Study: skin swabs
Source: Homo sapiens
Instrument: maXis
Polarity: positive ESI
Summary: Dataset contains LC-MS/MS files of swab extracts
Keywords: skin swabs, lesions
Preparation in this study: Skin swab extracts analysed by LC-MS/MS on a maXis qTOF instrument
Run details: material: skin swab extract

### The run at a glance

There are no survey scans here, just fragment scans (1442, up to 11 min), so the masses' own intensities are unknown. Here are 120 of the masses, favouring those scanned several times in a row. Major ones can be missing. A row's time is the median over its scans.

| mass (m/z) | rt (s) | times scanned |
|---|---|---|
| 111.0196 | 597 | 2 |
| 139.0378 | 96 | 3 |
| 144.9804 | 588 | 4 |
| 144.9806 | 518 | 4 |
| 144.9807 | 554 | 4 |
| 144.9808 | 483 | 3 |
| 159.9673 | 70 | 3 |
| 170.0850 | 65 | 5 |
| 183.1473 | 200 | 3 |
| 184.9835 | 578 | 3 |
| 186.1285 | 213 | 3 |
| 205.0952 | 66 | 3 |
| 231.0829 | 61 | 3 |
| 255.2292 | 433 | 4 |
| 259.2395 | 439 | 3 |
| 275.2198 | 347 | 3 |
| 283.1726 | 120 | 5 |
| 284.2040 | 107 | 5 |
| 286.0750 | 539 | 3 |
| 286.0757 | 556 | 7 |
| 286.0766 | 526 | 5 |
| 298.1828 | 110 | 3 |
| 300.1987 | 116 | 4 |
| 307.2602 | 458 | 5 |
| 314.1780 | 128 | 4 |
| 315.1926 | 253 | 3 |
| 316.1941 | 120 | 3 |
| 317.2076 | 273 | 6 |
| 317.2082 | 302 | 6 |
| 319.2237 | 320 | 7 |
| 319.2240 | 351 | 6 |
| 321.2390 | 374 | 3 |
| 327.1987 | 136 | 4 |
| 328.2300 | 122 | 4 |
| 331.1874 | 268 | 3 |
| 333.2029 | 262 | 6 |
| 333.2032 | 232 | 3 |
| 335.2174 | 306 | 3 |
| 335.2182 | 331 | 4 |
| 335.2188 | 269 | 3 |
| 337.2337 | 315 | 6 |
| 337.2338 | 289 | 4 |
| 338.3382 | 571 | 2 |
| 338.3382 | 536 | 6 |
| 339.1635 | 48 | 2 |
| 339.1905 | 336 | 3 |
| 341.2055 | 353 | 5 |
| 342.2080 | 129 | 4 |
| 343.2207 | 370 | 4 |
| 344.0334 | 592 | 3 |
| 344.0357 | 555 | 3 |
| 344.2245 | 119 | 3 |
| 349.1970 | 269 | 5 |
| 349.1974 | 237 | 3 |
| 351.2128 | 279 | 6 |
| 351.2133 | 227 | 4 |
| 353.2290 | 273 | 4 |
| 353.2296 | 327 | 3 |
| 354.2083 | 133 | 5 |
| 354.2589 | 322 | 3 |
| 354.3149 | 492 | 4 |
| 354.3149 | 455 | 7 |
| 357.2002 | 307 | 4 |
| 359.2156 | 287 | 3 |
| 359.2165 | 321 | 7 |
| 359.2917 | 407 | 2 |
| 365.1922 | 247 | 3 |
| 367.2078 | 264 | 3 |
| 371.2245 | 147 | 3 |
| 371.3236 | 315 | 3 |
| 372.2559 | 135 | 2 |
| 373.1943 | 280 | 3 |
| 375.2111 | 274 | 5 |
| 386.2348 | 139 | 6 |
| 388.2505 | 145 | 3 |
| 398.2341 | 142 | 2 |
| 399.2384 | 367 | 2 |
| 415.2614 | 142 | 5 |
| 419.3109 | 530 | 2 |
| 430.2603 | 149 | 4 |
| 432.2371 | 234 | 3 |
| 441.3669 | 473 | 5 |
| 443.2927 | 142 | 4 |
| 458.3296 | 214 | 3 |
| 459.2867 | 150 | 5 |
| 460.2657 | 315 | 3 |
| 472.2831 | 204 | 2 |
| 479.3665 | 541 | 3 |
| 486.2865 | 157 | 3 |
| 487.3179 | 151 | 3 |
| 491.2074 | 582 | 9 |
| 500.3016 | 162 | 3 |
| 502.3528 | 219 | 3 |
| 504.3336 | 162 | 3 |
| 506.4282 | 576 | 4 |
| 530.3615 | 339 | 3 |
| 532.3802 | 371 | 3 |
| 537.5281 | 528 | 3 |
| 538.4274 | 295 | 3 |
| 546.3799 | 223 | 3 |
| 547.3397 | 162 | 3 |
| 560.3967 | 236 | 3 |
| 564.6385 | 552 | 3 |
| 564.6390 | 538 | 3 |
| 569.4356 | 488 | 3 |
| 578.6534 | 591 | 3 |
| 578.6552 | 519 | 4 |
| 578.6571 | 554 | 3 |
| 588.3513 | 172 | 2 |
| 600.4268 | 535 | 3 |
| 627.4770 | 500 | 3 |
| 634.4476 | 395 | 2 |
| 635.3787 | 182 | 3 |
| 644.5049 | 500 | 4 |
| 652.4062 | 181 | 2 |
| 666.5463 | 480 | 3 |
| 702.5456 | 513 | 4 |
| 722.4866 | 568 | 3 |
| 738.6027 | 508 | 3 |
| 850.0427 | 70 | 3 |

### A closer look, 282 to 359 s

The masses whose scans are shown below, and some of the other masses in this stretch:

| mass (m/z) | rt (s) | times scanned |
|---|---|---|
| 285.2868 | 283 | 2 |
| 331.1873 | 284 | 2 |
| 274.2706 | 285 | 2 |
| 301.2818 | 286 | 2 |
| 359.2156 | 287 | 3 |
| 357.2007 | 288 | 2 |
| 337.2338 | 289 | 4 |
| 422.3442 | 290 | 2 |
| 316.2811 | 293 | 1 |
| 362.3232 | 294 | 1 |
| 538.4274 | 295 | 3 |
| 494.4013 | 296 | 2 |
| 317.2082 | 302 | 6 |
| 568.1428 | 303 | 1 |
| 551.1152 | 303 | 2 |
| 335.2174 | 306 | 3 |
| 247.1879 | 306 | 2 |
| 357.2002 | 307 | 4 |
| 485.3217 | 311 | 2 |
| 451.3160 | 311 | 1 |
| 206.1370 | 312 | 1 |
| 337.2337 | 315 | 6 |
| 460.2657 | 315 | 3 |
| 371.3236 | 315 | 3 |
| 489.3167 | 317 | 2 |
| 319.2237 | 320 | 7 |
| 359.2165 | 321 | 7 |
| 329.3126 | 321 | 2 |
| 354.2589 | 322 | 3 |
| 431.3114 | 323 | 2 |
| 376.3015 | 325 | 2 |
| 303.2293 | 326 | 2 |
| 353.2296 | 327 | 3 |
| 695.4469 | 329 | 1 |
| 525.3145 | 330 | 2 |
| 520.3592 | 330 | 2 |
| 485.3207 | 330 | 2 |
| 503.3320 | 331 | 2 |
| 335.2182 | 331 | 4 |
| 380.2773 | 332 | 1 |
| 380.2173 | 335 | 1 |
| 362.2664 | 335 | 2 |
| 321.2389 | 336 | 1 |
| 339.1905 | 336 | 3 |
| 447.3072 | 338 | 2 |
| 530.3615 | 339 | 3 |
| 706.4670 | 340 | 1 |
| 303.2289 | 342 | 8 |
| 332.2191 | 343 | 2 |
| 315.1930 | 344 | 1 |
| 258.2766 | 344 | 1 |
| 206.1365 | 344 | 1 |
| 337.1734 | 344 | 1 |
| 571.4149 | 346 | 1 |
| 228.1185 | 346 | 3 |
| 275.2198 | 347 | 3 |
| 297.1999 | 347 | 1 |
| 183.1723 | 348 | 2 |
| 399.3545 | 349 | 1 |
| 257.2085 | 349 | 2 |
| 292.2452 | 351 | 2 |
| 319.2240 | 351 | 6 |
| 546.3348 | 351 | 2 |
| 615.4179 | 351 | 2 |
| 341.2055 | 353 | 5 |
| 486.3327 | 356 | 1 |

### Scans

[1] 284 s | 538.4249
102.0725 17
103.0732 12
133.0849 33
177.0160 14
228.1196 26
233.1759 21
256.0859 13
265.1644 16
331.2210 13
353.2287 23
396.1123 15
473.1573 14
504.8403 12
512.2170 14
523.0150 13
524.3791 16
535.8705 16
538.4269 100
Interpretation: Tentative composition C28H60NO8+. This scan alone may not settle the call.

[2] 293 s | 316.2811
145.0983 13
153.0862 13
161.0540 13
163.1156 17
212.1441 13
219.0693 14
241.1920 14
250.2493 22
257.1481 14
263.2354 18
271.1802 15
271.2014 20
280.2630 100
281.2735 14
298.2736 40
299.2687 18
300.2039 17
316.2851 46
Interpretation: Tentative composition C18H38NO3+. This scan alone may not settle the call.

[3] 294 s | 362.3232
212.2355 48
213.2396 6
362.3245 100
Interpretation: Likely 2-[2-[2-[2-(dodecylamino)ethoxy]ethoxy]ethoxy]ethanol, CCCCCCCCCCCCNCCOCCOCCOCCO or a close isomer (C20H43NO4, [M+H]+). (p = 0.78).
Peak assignments: 362.3245 = C20H44NO4+ (precursor); 212.2355 = C14H30N+ (C6H14O4 lost)

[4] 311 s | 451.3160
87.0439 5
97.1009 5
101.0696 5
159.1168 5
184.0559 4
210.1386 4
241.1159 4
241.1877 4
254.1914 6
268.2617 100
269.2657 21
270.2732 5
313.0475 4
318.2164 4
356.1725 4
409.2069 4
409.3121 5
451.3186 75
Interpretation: Fragments with one fitting formula: 97.1009 C7H13+, 87.0439 C4H7O2+. No formula scored well. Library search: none.

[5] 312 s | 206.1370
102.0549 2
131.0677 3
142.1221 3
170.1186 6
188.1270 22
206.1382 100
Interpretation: C9H20NO4+; most likely C9H19NO4 as [M+H]+. No structure assigned. (p = 0.92).
Possible structures for C9H19NO4 [M+H]+ (probability): 30% Dexpanthenol, CC(C)(CO)C(O)C(=O)NCCCO; 5% 3-hydroxy-4-(4-hydroxypentylamino)butanoic acid, CC(O)CCCNCC(O)CC(=O)O; 65% other
Peak assignments: 206.1382 = C9H20NO4+ (precursor); 188.1270 = C9H18NO3+ (H2O lost); 170.1186 = C9H16NO2+ (2 H2O lost); 142.1221 = C8H16NO+ (CH2O2 + H2O lost); 102.0549 = C4H8NO2+ (C5H12O2 lost)

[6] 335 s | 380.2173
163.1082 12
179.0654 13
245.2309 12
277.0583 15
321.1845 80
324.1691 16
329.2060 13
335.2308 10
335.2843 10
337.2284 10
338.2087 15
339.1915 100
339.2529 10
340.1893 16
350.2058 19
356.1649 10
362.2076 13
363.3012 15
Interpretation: Tentative composition C22H31NNaO3+. This ion alone may not settle the call. (p = 0.72).
Peak assignments: 362.2076 = C22H29NNaO2+ (H2O lost); 350.2058 = C21H29NNaO2+ (CH2O lost); 338.2087 = C20H29NNaO2+ (C2H2O lost); 163.1082 = C9H16NaO+

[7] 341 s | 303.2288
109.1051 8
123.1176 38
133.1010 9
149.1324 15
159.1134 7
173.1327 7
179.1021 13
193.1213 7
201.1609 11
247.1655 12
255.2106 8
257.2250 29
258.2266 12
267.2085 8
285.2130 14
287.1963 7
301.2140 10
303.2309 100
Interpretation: Tentative composition C20H31O2+. (p = 0.86). Class: Prenol lipids.
Peak assignments: 303.2309 = C20H31O2+ (precursor); 267.2085 = C20H27+ (2 H2O lost); 257.2250 = C19H29+ (CH2O2 lost); 255.2106 = C19H27+ (CH4O2 lost); 193.1213 = C12H17O2+ (C8H14 lost); 173.1327 = C13H17+ (C7H14O2 lost); 149.1324 = C11H17+ (C9H14O2 lost); 133.1010 = C10H13+ (C10H18O2 lost); 123.1176 = C9H15+ (C11H16O2 lost)

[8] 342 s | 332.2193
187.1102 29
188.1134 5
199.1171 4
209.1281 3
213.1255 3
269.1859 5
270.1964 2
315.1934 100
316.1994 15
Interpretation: Tentatively CC(C)c1ccc2c(c1)C(=O)CC1C(C)(C(=O)O)CCCC21C (C20H26O3, [M+NH4]+). (p = 0.57).
Possible structures for C20H26O3 [M+NH4]+ (probability): 57% CC(C)c1ccc2c(c1)C(=O)CC1C(C)(C(=O)O)CCCC21C; 8% CC(C)c1ccc2c(c1)C(=O)CC1C(C)(OC=O)CCCC21C; 6% CC(C)c1cc2c(cc1O)C1(C)CCCC3(C)C(=O)OC(C2)C31; 5% CC(C)c1ccc2c(c1)CC(=O)C1C(C)(C(=O)O)CCCC21C; 5% CC(C)c1ccc2c(c1)C(=O)CC1(C)C(C(=O)O)CCCC21C; 19% other
Peak assignments: 315.1934 = C20H27O3+ (NH3 lost); 187.1102 = C13H15O+ (C7H15NO2 lost)

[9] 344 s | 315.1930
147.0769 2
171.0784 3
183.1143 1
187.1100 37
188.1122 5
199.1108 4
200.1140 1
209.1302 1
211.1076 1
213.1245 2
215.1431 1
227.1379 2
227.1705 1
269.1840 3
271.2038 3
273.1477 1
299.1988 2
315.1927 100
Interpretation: Appears at about the same time as scan 8, and together they fit one molecule, C20H26O3, as [M+NH4]+ there and [M+H]+ here. Tentatively CC(C)c1ccc2c(c1)C(=O)CC1C(C)(C(=O)O)CCCC21C or a related isomer (C20H26O3, [M+H]+). (p = 0.62).
Possible structures for C20H26O3 [M+H]+ (probability): 30% CC(C)c1ccc2c(c1)C(=O)CC1C(C)(C(=O)O)CCCC21C; 70% other
Peak assignments: 315.1927 = C20H27O3+ (precursor); 271.2038 = C19H27O+ (CO2 lost); 199.1108 = C14H15O+ (C6H12O2 lost); 187.1100 = C13H15O+ (C7H12O2 lost); 171.0784 = C12H11O+ (C8H16O2 lost)

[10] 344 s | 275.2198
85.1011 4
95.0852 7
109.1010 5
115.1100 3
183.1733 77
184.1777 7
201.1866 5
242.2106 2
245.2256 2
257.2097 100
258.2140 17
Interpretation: [M+H]+ of MG 12:0, C15H30O4. (p = 0.92).
Peak assignments: 257.2097 = C15H29O3+ (H2O lost); 201.1866 = C12H25O2+ (C3H6O2 lost); 183.1733 = C12H23O+ (C3H8O3 lost); 109.1010 = C8H13+; 95.0852 = C7H11+

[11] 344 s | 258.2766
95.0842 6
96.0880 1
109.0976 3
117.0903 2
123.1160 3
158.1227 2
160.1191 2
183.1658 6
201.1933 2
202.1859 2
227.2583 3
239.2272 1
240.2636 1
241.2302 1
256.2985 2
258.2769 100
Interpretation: Tentative composition C16H36NO+. This scan alone may not settle the call.

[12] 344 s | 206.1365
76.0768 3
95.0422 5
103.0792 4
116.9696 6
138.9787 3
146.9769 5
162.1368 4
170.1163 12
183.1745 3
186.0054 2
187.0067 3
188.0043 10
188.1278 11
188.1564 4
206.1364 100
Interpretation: Ion formula C9H20NO4+; adduct and structure open. This scan alone may not settle the call.

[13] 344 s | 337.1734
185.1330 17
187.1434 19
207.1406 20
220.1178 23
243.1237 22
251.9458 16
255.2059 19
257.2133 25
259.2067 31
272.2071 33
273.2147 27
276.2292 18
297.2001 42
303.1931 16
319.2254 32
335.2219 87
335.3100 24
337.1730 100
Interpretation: Comes out with scan 8, and the two masses fit one molecule, C20H26O3, as [M+NH4]+ there and [M+Na]+ here. The ion is then C20H26NaO3+.

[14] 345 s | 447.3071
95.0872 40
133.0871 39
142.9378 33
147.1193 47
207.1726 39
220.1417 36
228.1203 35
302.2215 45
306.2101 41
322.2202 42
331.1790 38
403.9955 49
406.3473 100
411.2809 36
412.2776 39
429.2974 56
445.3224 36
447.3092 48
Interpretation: Mass differences fit H2O to 429.2974. Fragments with one fitting formula: 95.0872 C7H11+. No formula scored well. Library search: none.

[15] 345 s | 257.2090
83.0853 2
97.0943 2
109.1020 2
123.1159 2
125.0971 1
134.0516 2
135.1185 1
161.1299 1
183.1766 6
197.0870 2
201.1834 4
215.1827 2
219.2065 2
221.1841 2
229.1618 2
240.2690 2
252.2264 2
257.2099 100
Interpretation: Tentative composition C15H29O3+. This scan alone may not settle the call.

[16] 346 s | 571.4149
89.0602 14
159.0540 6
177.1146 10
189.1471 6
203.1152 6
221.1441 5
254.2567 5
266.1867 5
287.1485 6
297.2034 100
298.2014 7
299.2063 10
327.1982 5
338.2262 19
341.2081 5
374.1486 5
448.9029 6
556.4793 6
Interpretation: Appears at about the same time as scan 10, and the two masses fit one molecule, C15H30O4, as [M+H]+ there and [2M+Na]+ here. Tentatively the lipid MG 12:0 (C15H30O4, [2M+Na]+). This ion alone may not settle the call. (p = 0.69).
Peak assignments: 327.1982 = C14H31O8+; 189.1471 = C10H21O3+

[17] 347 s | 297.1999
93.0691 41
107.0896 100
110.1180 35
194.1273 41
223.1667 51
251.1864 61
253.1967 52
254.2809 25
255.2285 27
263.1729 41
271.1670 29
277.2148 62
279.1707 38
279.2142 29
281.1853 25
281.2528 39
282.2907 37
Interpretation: Appears at about the same time as scan 10, and the two masses fit one molecule, C15H30O4, as [M+H]+ there and [M+Na]+ here. That would make the ion C15H30NaO4+.

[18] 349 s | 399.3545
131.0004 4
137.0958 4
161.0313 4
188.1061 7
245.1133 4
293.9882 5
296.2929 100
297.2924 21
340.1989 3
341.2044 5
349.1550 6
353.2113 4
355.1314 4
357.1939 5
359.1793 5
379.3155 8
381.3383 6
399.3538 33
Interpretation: C23H47N2O3+; most likely C23H46N2O3 as [M+H]+. No structure assigned. This scan alone may not settle the call. (p = 0.77).
Possible structures for C23H46N2O3 [M+H]+ (probability): 44% pendecamaine, CCCCCCCCCCCCCCCC(=O)NCCC[N+](C)(C)CC(=O)[O-]; 56% other
Peak assignments: 399.3538 = C23H47N2O3+ (precursor); 297.2924 = C18H37N2O+ (C5H10O2 lost); 296.2929 = C19H38NO+ (C4H9NO2 lost)

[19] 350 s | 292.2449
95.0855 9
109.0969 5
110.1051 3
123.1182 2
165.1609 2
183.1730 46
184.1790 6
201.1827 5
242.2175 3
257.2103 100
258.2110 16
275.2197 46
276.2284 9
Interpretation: Elutes with scan 10, and the two masses fit one molecule, C15H30O4, as [M+H]+ there and [M+NH4]+ here. Likely the lipid MG 12:0 (C15H30O4, [M+NH4]+). (p = 0.79).
Peak assignments: 275.2197 = C15H31O4+ (NH3 lost); 257.2103 = C15H29O3+ (H2O + NH3 lost); 201.1827 = C12H25O2+ (C3H9NO2 lost); 183.1730 = C12H23O+; 95.0855 = C7H11+

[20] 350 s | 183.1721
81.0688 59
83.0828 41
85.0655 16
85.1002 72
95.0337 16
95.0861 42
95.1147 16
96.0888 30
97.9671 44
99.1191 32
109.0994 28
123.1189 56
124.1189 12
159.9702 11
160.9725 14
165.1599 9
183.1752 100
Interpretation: Ion formula C12H23O+; adduct and structure open. This scan alone may not settle the call.

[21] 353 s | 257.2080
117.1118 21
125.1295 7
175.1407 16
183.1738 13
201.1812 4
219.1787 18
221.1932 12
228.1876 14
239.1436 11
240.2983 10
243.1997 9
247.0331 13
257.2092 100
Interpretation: Tentative composition C15H29O3+. This scan alone may not settle the call.

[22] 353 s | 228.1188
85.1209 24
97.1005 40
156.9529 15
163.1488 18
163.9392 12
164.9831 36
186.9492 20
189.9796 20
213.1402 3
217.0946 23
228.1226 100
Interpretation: Tentative composition C9H19NNaO4+. This ion alone may not settle the call. Much of the strong signal is not assigned to this ion.

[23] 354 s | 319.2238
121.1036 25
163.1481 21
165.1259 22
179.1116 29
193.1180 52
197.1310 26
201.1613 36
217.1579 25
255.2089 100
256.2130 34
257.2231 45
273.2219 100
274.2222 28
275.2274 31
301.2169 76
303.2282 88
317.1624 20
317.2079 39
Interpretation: Tentative composition C20H31O3+.

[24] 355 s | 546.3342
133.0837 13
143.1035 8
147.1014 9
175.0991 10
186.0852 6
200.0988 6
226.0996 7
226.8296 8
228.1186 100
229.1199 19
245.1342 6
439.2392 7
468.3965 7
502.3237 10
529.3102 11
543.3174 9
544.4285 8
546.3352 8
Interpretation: Mass differences fit NH3 to 529.3102. Formula candidates: C30H48N3O4S+ 0.12. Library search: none.

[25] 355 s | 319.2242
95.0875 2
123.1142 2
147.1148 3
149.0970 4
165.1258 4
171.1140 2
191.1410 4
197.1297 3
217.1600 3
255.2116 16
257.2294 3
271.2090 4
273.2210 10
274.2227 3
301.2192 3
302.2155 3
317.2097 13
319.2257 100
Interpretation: Tentative composition C20H31O3+. (p = 0.87). Class: Prenol lipids.
Peak assignments: 319.2257 = C20H31O3+ (precursor); 301.2192 = C20H29O2+ (H2O lost); 273.2210 = C19H29O+ (CH2O2 lost); 255.2116 = C19H27+ (CH2O2 + H2O lost); 217.1600 = C15H21O+ (C5H10O2 lost); 191.1410 = C13H19O+ (C7H12O2 lost); 165.1258 = C11H17O+ (C9H14O2 lost); 149.0970 = C10H13O+ (C10H18O2 lost); 147.1148 = C11H15+ (C9H16O3 lost)

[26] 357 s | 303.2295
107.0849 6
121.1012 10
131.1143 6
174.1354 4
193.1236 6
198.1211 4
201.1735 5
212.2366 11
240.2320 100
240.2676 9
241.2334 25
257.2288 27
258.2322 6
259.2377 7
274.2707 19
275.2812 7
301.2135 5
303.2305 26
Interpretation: Tentative composition C20H31O2+. This scan alone may not settle the call. Much of the strong signal is not assigned to this ion.

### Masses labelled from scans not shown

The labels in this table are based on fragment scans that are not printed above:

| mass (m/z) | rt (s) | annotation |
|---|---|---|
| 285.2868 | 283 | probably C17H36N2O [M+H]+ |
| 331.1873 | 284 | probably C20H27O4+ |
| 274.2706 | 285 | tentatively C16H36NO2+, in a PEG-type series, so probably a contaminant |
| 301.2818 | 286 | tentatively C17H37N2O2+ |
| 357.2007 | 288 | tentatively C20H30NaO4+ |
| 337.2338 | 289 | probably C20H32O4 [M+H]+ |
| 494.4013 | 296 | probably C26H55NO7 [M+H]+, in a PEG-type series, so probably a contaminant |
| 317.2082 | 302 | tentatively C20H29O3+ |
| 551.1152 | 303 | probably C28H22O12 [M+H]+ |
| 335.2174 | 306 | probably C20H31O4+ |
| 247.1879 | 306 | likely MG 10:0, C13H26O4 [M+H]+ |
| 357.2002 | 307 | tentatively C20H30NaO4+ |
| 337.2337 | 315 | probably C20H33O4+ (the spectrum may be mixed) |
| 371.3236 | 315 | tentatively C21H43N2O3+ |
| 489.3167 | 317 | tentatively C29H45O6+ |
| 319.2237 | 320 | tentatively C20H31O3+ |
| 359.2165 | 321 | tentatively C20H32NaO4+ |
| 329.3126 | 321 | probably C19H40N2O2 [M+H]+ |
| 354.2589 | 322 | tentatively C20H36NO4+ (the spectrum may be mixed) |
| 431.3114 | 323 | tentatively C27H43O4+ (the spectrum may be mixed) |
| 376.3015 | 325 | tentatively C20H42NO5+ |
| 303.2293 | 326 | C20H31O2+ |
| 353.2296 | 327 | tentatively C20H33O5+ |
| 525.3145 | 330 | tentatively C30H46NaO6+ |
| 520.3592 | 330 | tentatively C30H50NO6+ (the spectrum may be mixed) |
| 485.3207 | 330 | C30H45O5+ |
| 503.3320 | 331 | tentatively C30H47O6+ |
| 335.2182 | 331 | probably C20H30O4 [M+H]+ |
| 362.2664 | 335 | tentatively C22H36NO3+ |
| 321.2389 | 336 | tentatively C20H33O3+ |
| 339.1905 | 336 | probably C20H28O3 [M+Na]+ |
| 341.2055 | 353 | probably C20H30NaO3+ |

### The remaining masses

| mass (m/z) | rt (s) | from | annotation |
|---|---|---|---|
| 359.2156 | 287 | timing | probably [M+Na]+ of the molecule that gives 337.2338 (C20H32O4) |
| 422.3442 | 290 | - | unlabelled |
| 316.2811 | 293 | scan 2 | tentatively C18H38NO3+ |
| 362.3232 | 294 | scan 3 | likely 2-[2-[2-[2-(dodecylamino)ethoxy]ethoxy]ethoxy]ethanol or an isomer, C20H43NO4 [M+H]+, usually a lab contaminant |
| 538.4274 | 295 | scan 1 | tentatively C28H60NO8+, in a PEG-type series, so probably a contaminant |
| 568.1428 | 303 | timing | probably [M+NH4]+ of the molecule that gives 551.1152 (C28H22O12) |
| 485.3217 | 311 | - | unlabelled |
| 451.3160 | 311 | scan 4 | unlabelled |
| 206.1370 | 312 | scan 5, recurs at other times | probably C9H19NO4 [M+H]+ (perhaps background, or a peak's tail) |
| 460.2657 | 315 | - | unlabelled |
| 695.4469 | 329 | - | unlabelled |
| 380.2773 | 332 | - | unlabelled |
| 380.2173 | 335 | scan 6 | tentatively C22H31NNaO3+ |
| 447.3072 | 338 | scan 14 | unlabelled |
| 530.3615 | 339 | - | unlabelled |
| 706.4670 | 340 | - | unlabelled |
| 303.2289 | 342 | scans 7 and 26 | tentatively C20H31O2+ |
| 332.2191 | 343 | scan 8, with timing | probably [M+NH4]+ of the molecule that gives 315.1930 (tentatively CC(C)c1ccc2c(c1)C(=O)CC1C(C)(C(=O)O)CCCC21C or an isomer) |
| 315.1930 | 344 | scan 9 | tentatively CC(C)c1ccc2c(c1)C(=O)CC1C(C)(C(=O)O)CCCC21C or an isomer, C20H26O3 [M+H]+ |
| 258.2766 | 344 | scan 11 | tentatively C16H36NO+ |
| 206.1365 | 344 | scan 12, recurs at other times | probably C9H20NO4+ (perhaps background, or a peak's tail) |
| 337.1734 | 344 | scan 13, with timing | probably [M+Na]+ of the molecule that gives 315.1930 (tentatively CC(C)c1ccc2c(c1)C(=O)CC1C(C)(C(=O)O)CCCC21C or an isomer) |
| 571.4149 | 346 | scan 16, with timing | probably [2M+Na]+ of the molecule that gives 275.2198 (MG 12:0) |
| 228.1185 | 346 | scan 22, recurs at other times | tentatively C9H19NNaO4+ (the spectrum may be mixed) (perhaps background, or a peak's tail) |
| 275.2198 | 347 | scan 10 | MG 12:0, C15H30O4 [M+H]+ |
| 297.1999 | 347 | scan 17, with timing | probably [M+Na]+ of the molecule that gives 275.2198 (MG 12:0) |
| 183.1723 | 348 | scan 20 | probably C12H23O+ |
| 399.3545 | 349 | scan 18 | probably C23H46N2O3 [M+H]+ |
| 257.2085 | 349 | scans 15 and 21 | tentatively C15H29O3+ |
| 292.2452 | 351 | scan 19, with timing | probably [M+NH4]+ of the molecule that gives 275.2198 (MG 12:0) |
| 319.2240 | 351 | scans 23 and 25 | tentatively C20H31O3+ |
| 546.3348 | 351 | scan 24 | unlabelled |
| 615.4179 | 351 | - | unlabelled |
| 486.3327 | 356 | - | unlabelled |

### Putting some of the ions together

- At 289 s, 2 masses probably come from one molecule, C20H32O4: 337.2338 [M+H]+ and 359.2156 [M+Na]+.
- At 303 s, 2 masses probably come from one molecule, C28H22O12: 551.1152 [M+H]+ and 568.1428 [M+NH4]+.
- At 344 s, 3 masses probably come from one molecule, tentatively CC(C)c1ccc2c(c1)C(=O)CC1C(C)(C(=O)O)CCCC21C or an isomer (C20H26O3): 315.1930 [M+H]+, 337.1734 [M+Na]+ and 332.2191 [M+NH4]+.
- At 347 s, 4 masses probably come from one molecule, MG 12:0 (C15H30O4): 275.2198 [M+H]+, 297.1999 [M+Na]+, 292.2452 [M+NH4]+ and 571.4149 [2M+Na]+.